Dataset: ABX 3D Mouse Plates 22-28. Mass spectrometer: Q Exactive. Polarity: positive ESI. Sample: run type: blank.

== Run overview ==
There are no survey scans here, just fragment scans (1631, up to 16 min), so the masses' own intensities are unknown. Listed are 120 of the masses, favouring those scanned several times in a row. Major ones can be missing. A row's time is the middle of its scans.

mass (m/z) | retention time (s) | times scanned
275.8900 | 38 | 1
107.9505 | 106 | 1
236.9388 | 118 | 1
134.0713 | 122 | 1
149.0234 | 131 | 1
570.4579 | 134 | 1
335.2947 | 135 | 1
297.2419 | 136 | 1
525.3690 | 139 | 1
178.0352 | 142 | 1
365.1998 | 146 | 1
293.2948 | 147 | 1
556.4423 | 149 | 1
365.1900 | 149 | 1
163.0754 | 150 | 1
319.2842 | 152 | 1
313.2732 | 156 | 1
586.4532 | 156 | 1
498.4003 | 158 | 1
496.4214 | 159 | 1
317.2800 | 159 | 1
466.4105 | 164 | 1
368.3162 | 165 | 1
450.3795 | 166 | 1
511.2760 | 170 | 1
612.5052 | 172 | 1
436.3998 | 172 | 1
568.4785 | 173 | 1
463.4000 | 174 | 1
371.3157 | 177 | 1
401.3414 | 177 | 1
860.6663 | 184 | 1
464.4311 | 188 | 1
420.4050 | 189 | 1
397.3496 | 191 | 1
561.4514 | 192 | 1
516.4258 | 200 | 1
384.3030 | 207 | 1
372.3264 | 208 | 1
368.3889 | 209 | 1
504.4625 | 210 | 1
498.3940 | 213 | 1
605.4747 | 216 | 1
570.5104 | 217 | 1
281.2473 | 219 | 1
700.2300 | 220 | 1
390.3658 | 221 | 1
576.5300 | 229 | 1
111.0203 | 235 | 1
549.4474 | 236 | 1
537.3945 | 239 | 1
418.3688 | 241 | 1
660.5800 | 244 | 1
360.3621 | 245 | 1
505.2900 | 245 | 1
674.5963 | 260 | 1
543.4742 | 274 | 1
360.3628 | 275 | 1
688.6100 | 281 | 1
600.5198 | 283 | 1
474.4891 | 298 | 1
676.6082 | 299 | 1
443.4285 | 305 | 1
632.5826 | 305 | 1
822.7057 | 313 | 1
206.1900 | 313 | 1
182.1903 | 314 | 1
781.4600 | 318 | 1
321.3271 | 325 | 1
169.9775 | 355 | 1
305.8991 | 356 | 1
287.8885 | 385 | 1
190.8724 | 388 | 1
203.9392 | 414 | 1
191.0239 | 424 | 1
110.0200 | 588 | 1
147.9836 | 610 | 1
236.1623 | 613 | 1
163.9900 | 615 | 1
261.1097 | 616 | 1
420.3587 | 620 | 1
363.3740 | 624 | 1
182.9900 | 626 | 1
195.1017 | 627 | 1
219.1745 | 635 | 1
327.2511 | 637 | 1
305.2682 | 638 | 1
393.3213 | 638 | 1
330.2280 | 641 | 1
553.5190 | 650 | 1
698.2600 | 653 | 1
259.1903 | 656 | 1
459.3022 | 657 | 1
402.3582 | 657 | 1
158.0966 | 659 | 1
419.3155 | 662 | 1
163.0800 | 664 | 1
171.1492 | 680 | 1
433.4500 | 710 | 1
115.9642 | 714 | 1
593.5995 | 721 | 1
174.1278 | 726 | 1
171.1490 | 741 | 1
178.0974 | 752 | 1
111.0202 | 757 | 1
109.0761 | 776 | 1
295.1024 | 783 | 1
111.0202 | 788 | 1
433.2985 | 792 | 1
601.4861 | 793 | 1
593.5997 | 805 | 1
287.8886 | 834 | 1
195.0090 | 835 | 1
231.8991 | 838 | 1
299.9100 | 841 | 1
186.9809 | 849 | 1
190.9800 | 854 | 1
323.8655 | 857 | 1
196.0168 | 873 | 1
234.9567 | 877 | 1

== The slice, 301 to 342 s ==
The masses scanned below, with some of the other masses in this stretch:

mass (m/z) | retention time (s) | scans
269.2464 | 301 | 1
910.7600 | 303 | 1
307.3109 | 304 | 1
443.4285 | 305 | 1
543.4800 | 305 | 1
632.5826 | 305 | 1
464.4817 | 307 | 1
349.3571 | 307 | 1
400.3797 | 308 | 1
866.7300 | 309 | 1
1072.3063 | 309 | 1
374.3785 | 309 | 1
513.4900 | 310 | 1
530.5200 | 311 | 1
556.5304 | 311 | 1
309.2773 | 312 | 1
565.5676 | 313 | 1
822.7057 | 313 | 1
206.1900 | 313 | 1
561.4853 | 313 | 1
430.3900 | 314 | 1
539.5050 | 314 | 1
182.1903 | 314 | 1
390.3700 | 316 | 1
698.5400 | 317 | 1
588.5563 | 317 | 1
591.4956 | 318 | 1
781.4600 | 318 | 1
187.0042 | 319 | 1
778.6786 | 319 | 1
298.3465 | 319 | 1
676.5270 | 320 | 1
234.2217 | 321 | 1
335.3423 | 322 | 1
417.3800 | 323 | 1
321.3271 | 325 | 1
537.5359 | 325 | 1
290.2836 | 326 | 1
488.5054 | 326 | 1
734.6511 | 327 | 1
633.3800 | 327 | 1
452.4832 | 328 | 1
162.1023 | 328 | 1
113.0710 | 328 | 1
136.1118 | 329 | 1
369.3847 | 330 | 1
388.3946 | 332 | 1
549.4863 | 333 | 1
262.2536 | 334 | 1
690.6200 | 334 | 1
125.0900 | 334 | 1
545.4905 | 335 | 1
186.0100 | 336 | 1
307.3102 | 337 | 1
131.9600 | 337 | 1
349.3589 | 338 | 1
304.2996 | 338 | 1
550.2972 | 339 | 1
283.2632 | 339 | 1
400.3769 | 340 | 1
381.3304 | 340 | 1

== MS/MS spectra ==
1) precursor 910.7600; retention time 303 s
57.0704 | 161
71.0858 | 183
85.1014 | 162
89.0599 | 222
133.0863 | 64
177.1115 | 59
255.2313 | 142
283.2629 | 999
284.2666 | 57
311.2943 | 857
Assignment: Low-mass fragments fit 133.0863 C6H13O3+, 89.0599 C4H9O2+, 85.1014 C6H13+, 71.0858 C5H11+, 57.0704 C4H9+. Possible markers: 89.0599 (polyethylene glycol unit). No formula scored well. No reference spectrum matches.

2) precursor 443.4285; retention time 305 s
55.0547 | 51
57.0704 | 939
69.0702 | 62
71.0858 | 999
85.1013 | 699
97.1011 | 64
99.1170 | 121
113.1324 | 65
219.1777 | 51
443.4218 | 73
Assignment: Low-mass fragments fit 113.1324 C8H17+, 99.1170 C7H15+, 97.1011 C7H13+, 85.1013 C6H13+, 71.0858 C5H11+, 69.0702 C5H9+, 57.0704 C4H9+, 55.0547 C4H7+. No formula scored well. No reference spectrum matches.

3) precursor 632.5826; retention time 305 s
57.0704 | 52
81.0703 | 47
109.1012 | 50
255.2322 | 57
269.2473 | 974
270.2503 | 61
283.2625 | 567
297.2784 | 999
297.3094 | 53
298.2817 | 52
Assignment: Likely formula C37H74O6 ([M+NH4]+, ion C37H78NO6+). Estimated probability 0.79.
Structure candidates for C37H74O6 [M+NH4]+, most likely first:
  CCCCCCCCCCCCCCCCCCCCCCCCCCCCC(=O)OCCOCCOCCOCCO (in silico), p=0.14
  CCCCCCCCCCCCCCCC(=O)OCCOCCOCCOCCOCCCCCCCCCCCCC, p=0.09
  not listed, p=0.77
Peak formulas, by exact mass:
  297.2784 C19H37O2+
  283.2625 C18H35O2+
  269.2473 C17H33O2+
  255.2322 C16H31O2+
  109.1012 C8H13+
  81.0703 C6H9+
  57.0704 C4H9+

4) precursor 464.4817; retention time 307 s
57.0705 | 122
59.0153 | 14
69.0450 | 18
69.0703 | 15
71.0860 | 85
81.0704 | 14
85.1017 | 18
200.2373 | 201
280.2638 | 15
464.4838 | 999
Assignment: [M+H]+ of C31H61NO; probably N-tridecyloctadec-9-enamide, CCCCCCCCC=CCCCCCCCC(=O)NCCCCCCCCCCCCC or a near isomer. Estimated probability 0.72.
Peak formulas, by exact mass:
  464.4838 precursor
  280.2638 C18H34NO+
  200.2373 C13H30N+
  85.1017 C6H13+
  81.0704 C6H9+
  71.0860 C5H11+
  69.0703 C5H9+
  57.0705 C4H9+

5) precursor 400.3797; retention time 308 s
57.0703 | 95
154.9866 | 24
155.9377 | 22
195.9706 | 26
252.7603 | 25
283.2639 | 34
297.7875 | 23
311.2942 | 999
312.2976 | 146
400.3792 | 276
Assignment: Ranked ion formulas (unconfirmed): C24H50NO3+ 0.68. If right, neutral C24H49NO3, [M+H]+. Under C24H50NO3+: assigned ions: 311.2942 C20H39O2+, 57.0703 C4H9+. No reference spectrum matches.

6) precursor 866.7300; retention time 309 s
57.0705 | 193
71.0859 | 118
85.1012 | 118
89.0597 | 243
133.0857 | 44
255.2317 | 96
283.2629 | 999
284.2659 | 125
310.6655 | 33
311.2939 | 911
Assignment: Low-mass fragments fit 89.0597 C4H9O2+, 85.1012 C6H13+, 71.0859 C5H11+, 57.0705 C4H9+. Possible markers: 89.0597 (polyethylene glycol unit). No formula scored well. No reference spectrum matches.

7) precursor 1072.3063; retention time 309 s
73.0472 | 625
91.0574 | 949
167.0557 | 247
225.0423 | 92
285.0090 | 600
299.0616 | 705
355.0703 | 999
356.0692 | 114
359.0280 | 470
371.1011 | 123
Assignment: Reads as siloxane background ion. Estimated probability 0.95.

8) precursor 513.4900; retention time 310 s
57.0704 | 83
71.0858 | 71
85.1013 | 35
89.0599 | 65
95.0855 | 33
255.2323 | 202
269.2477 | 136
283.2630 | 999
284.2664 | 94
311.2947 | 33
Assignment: The ion is C32H65O4+. Estimated probability 0.96.
Peak formulas, by exact mass:
  283.2630 C18H35O2+
  269.2477 C17H33O2+
  255.2323 C16H31O2+
  71.0858 C5H11+
  57.0704 C4H9+

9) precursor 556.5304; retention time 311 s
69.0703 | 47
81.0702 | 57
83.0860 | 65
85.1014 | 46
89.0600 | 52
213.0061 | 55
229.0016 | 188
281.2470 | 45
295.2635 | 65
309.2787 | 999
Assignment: Low-mass fragments fit 89.0600 C4H9O2+, 83.0860 C6H11+, 81.0702 C6H9+. Ranked ion formulas (unconfirmed): C34H70NO4+ 0.40. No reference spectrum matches.

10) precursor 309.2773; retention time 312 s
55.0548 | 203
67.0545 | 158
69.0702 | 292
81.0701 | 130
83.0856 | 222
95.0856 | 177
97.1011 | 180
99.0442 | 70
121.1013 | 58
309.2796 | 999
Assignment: The ion is C20H37O2+. Estimated probability 1.00.
Peak formulas, by exact mass:
  309.2796 precursor
  121.1013 C9H13+
  99.0442 C5H7O2+
  97.1011 C7H13+
  95.0856 C7H11+
  83.0856 C6H11+
  81.0701 C6H9+
  69.0702 C5H9+
  67.0545 C5H7+
  55.0548 C4H7+

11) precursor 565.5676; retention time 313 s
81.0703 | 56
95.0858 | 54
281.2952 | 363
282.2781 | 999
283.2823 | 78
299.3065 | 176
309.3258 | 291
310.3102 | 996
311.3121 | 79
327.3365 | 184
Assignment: [M+H]+ of C36H72N2O2; a weak lead is N-[2-(hexadecanoylamino)ethyl]octadecanamide, CCCCCCCCCCCCCCCCCC(=O)NCCNC(=O)CCCCCCCCCCCCCCC or something close to it. Estimated probability 0.52.
Structure candidates for C36H72N2O2 [M+H]+, most likely first:
  N-[2-(hexadecanoylamino)ethyl]octadecanamide, CCCCCCCCCCCCCCCCCC(=O)NCCNC(=O)CCCCCCCCCCCCCCC, p=0.43
  not listed, p=0.57
Peak formulas, by exact mass:
  327.3365 C20H43N2O+
  310.3102 C20H40NO+
  309.3258 C20H41N2+
  299.3065 C18H39N2O+
  282.2781 C18H36NO+
  281.2952 C18H37N2+
  95.0858 C7H11+
  81.0703 C6H9+

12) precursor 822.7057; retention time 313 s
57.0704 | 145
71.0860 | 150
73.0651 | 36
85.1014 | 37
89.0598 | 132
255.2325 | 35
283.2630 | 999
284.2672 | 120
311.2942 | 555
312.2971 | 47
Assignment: Low-mass fragments fit 89.0598 C4H9O2+, 71.0860 C5H11+, 57.0704 C4H9+. No formula scored well. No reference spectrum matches.

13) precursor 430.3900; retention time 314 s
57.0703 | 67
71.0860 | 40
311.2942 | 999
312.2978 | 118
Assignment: The ion is C25H52NO4+. Estimated probability 0.93. Likely class: Fatty Acyls.
Structure candidates for C25H52NO4 [M]+, most likely first:
  bis(2-hydroxyethyl)-methyl-(2-octadecanoyloxyethyl)azanium, CCCCCCCCCCCCCCCCCC(=O)OCC[N+](C)(CCO)CCO, p=0.20
  not listed, p=0.80
Peak formulas, by exact mass:
  311.2942 C20H39O2+
  71.0860 C5H11+
  57.0703 C4H9+

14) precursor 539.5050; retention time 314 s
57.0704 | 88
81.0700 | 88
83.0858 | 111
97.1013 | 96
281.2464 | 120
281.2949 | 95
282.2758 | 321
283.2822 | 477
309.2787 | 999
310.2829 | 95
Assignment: Low-mass fragments fit 97.1013 C7H13+, 83.0858 C6H11+, 81.0700 C6H9+, 57.0704 C4H9+. No formula scored well. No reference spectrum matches.

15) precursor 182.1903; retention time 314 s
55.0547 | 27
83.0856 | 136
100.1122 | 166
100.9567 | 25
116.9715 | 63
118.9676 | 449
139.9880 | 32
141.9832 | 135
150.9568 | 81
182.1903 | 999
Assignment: The ion is C12H24N+.

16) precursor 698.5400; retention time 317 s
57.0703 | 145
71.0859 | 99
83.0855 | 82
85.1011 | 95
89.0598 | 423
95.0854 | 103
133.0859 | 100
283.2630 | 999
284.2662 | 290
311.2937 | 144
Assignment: Likely formula C36H72O11 ([M+NH4]+, ion C36H76NO11+). Estimated probability 0.94. Likely class: Fatty Acyls.
Peak formulas, by exact mass:
  311.2937 C20H39O2+
  283.2630 C18H35O2+
  133.0859 C6H13O3+
  95.0854 C7H11+
  89.0598 C4H9O2+
  85.1011 C6H13+
  83.0855 C6H11+
  71.0859 C5H11+
  57.0703 C4H9+

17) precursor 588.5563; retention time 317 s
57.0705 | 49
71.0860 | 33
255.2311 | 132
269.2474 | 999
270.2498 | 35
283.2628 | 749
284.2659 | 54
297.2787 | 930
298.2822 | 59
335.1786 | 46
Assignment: Tentatively the lipid MG 32:0;O (C35H70O5, [M+NH4]+). Estimated probability 0.52.
Peak formulas, by exact mass:
  297.2787 C19H37O2+
  283.2628 C18H35O2+
  269.2474 C17H33O2+
  255.2311 C16H31O2+
  57.0705 C4H9+

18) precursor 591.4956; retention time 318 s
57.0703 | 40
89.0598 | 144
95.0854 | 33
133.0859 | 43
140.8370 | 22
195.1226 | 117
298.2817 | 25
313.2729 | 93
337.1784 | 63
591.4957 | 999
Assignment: Low-mass fragments fit 133.0859 C6H13O3+, 95.0854 C7H11+, 89.0598 C4H9O2+, 57.0703 C4H9+. Possible markers: 133.0859 (polyethylene glycol unit), 89.0598 (polyethylene glycol unit). Ranked ion formulas (unconfirmed): C32H67N2O7+ 0.23. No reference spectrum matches.

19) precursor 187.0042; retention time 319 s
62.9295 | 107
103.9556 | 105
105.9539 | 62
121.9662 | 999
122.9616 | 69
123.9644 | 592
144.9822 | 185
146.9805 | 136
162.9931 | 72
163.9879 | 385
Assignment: Reads as inorganic or metal-containing ion. Estimated probability 0.80.

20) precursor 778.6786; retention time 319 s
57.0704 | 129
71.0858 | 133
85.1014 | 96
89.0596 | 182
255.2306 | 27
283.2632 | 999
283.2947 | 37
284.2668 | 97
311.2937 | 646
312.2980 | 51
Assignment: Low-mass fragments fit 89.0596 C4H9O2+, 85.1014 C6H13+, 71.0858 C5H11+, 57.0704 C4H9+. Possible markers: 89.0596 (polyethylene glycol unit). No formula scored well. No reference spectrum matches.

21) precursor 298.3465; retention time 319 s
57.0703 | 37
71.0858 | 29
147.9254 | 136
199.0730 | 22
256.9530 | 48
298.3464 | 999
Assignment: Tentative composition C20H44N+.

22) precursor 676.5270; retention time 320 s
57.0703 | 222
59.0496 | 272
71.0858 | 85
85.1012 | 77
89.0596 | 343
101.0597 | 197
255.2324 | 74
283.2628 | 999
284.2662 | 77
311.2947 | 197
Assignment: Ranked ion formulas (unconfirmed): C37H75NO7P+ 0.89. If right, neutral C37H74NO7P, [M+H]+. Under C37H75NO7P+: assigned product ions: 311.2947 C20H39O2+, 283.2628 C18H35O2+, 255.2324 C16H31O2+, 101.0597 C5H9O2+, 85.1012 C6H13+, 71.0858 C5H11+, 59.0496 C3H7O+, 57.0703 C4H9+. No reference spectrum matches.

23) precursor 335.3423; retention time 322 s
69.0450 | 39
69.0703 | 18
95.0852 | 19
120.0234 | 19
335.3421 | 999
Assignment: Tentative composition C22H43N2+. Estimated probability 0.89. Likely class: Azoles.
Structure candidates for C22H43N2 [M]+, most likely first:
  3-(7-hexyltridecan-7-yl)-1H-imidazol-3-ium, CCCCCCC(CCCCCC)(CCCCCC)[n+]1cc[nH]c1, p=0.08
  3-nonadecan-4-yl-1H-imidazol-3-ium, CCCCCCCCCCCCCCCC(CCC)[n+]1cc[nH]c1, p=0.03
  not listed, p=0.89
Peak formulas, by exact mass:
  335.3421 precursor
  95.0852 C7H11+
  69.0703 C5H9+
  69.0450 C3H5N2+

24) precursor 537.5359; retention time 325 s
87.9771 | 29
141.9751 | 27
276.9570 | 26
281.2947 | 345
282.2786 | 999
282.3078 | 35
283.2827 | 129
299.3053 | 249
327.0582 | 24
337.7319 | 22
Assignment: [M+H]+ of C34H68N2O2; a weak lead is N-[2-(hexadecanoylamino)ethyl]hexadecanamide, CCCCCCCCCCCCCCCC(=O)NCCNC(=O)CCCCCCCCCCCCCCC or something close to it. Estimated probability 0.51.
Structure candidates for C34H68N2O2 [M+H]+, most likely first:
  N-[2-(hexadecanoylamino)ethyl]hexadecanamide, CCCCCCCCCCCCCCCC(=O)NCCNC(=O)CCCCCCCCCCCCCCC, p=0.39
  not listed, p=0.61
Peak formulas, by exact mass:
  299.3053 C18H39N2O+
  282.2786 C18H36NO+
  281.2947 C18H37N2+

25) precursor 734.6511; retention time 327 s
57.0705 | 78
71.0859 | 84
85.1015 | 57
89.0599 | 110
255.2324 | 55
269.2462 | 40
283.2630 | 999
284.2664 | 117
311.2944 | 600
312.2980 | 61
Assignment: Ranked ion formulas (unconfirmed): C42H88NO8+ 0.64. Under C42H88NO8+: peaks explained: 311.2944 C20H39O2+, 283.2630 C18H35O2+, 255.2324 C16H31O2+, 85.1015 C6H13+, 71.0859 C5H11+, 57.0705 C4H9+. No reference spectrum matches.

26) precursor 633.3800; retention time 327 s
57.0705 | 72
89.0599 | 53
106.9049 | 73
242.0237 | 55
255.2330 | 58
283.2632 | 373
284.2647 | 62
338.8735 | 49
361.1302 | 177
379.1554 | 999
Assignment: Low-mass fragments fit 89.0599 C4H9O2+, 57.0705 C4H9+. No formula scored well. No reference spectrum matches.

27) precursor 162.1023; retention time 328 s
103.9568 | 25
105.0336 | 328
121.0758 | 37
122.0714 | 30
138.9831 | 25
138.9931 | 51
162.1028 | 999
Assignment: The ion is C9H12N3+. This scan alone may not settle the call.

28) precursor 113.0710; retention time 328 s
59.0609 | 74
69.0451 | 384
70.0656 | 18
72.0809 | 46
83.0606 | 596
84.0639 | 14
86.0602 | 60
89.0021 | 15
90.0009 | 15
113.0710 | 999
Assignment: [M+H]+ of C5H8N2O; a weak lead is OCCn1ccnc1 or something close to it. Estimated probability 0.51. Likely class: Azoles.
Structure candidates for C5H8N2O [M+H]+, most likely first:
  OCCn1ccnc1, p=0.34
  not listed, p=0.66
Peak formulas, by exact mass:
  113.0710 precursor
  86.0602 C4H8NO+ loss of HCN
  83.0606 C4H7N2+ loss of CH2O
  69.0451 C3H5N2+ loss of C2H4O
  59.0609 C2H7N2+ loss of C3H2O

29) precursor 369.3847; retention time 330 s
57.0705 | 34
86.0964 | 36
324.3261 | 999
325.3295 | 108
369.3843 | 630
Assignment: [M+H]+ of C23H48N2O; a weak lead is Stearamidopropyl dimethylamine, CCCCCCCCCCCCCCCCCC(=O)NCCCN(C)C or something close to it. Estimated probability 0.52.
Structure candidates for C23H48N2O [M+H]+, most likely first:
  Stearamidopropyl dimethylamine, CCCCCCCCCCCCCCCCCC(=O)NCCCN(C)C, p=0.46
  N-[3-(dimethylamino)propyl]-16-methylheptadecanamide, CC(C)CCCCCCCCCCCCCCC(=O)NCCCN(C)C, p=0.03
  not listed, p=0.51
Peak formulas, by exact mass:
  369.3843 precursor
  324.3261 C21H42NO+ loss of C2H7N

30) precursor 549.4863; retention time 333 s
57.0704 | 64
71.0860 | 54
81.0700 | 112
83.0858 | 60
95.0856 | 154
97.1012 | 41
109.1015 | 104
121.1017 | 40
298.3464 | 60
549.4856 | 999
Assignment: Likely formula C35H66O5 ([M+H-H2O]+, ion C35H65O4+). Estimated probability 0.93. Likely class: Glycerolipids.
Peak formulas, by exact mass:
  549.4856 precursor
  121.1017 C9H13+
  109.1015 C8H13+
  97.1012 C7H13+
  95.0856 C7H11+
  83.0858 C6H11+
  81.0700 C6H9+
  71.0860 C5H11+
  57.0704 C4H9+

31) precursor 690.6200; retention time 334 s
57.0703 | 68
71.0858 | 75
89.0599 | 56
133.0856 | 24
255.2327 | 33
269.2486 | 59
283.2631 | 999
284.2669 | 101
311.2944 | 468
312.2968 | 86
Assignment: Ranked ion formulas (unconfirmed): C47H80NO2+ 0.61. If right, neutral C47H76O2, [M+NH4]+. Under C47H80NO2+: assigned ions: 311.2944 C20H39O2+, 283.2631 C18H35O2+, 269.2486 C17H33O2+, 71.0858 C5H11+, 57.0703 C4H9+. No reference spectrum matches.

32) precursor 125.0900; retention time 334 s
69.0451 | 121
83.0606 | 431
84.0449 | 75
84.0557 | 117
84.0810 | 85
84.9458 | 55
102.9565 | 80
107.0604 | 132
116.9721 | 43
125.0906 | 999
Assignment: Tentative composition C6H10N3+. What was isolated is the M+1 isotope of that ion. Estimated probability 0.50.

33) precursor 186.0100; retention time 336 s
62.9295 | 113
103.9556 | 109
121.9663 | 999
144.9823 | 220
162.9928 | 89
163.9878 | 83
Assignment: Reads as inorganic or metal-containing ion. Estimated probability 0.80.

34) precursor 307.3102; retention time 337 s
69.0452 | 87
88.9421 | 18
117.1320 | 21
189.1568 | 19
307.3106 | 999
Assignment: Tentative composition C20H39N2+. Estimated probability 0.76. Likely class: Azoles.
Peak formulas, by exact mass:
  307.3106 precursor
  69.0452 C3H5N2+

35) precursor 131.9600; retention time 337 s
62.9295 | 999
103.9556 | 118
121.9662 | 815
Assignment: Reads as inorganic or metal-containing ion. Estimated probability 0.80.

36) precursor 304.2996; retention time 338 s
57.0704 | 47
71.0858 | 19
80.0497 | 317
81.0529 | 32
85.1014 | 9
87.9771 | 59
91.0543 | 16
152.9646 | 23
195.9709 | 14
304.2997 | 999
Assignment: The ion is C21H38N+. Estimated probability 0.97. Likely class: Pyridines and derivatives. This scan alone may not settle the call.
Peak formulas, by exact mass:
  304.2997 precursor
  91.0543 C7H7+
  80.0497 C5H6N+
  71.0858 C5H11+
  57.0704 C4H9+

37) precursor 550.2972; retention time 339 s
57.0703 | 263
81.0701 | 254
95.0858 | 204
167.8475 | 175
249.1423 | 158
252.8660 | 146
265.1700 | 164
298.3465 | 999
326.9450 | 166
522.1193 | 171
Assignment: Low-mass fragments fit 95.0858 C7H11+, 81.0701 C6H9+, 57.0703 C4H9+. No formula scored well. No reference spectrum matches.

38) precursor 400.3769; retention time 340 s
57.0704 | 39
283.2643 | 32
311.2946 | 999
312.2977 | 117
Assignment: The ion is C24H50NO3+. Estimated probability 0.98.
Structure candidates for C24H50NO3 [M]+, most likely first:
  2-hydroxyethyl-dimethyl-(2-octadecanoyloxyethyl)azanium, CCCCCCCCCCCCCCCCCC(=O)OCC[N+](C)(C)CCO, p=0.25
  not listed, p=0.75
Peak formulas, by exact mass:
  311.2946 C20H39O2+ loss of C4H11NO

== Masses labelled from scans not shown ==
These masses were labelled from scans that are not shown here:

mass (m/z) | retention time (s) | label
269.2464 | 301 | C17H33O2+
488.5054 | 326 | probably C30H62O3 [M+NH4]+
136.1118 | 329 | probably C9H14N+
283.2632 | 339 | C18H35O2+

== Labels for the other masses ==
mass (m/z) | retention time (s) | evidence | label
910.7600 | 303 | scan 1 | unassigned
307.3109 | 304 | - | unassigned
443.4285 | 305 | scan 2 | unassigned
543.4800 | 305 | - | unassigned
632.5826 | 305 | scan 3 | probably C37H74O6 [M+NH4]+
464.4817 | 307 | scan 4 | likely N-tridecyloctadec-9-enamide or an isomer, C31H61NO [M+H]+
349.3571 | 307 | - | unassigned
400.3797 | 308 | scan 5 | unassigned
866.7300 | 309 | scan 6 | unassigned
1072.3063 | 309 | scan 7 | probably a siloxane background ion
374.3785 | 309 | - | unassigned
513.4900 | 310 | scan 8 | C32H65O4+
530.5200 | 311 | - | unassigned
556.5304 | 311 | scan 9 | unassigned
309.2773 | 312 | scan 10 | C20H37O2+
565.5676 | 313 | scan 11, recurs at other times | tentatively N-[2-(hexadecanoylamino)ethyl]octadecanamide or an isomer, C36H72N2O2 [M+H]+, usually a lab contaminant (perhaps background, or a peak's tail)
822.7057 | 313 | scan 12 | unassigned
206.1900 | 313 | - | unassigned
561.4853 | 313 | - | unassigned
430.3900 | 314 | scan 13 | C25H52NO4+
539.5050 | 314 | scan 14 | unassigned
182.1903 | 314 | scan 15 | probably C12H24N+
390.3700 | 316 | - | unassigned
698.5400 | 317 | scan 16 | probably C36H72O11 [M+NH4]+
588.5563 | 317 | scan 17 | tentatively MG 32:0;O, C35H70O5 [M+NH4]+
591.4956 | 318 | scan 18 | unassigned
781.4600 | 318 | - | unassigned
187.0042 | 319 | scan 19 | probably an inorganic or metal-containing ion
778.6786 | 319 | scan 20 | unassigned
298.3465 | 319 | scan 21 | tentatively C20H44N+
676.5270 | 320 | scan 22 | unassigned
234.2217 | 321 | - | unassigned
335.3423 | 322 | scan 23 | tentatively C22H43N2+
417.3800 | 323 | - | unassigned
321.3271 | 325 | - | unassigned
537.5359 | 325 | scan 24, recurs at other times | tentatively N-[2-(hexadecanoylamino)ethyl]hexadecanamide or an isomer, C34H68N2O2 [M+H]+, usually a lab contaminant (perhaps background, or a peak's tail)
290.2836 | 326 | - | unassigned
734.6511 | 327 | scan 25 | unassigned
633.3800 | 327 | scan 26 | unassigned
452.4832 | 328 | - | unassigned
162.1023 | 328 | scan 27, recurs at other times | probably C9H12N3+ (perhaps background, or a peak's tail)
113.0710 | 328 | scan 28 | tentatively OCCn1ccnc1 or an isomer, C5H8N2O [M+H]+
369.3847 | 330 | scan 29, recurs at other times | tentatively Stearamidopropyl dimethylamine or an isomer, C23H48N2O [M+H]+, usually a lab contaminant (perhaps background, or a peak's tail)
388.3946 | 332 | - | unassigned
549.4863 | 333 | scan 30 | probably C35H66O5 [M+H-H2O]+
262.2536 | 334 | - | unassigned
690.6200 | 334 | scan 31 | unassigned
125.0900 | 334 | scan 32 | perhaps an isotope peak of C6H10N3+
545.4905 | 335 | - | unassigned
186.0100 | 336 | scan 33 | probably an inorganic or metal-containing ion
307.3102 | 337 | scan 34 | tentatively C20H39N2+
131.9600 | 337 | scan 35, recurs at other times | probably an inorganic or metal-containing ion (perhaps background, or a peak's tail)
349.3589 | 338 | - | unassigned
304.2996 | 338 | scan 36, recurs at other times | probably C21H38N+ (perhaps background, or a peak's tail)
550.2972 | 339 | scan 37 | unassigned
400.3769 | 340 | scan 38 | C24H50NO3+
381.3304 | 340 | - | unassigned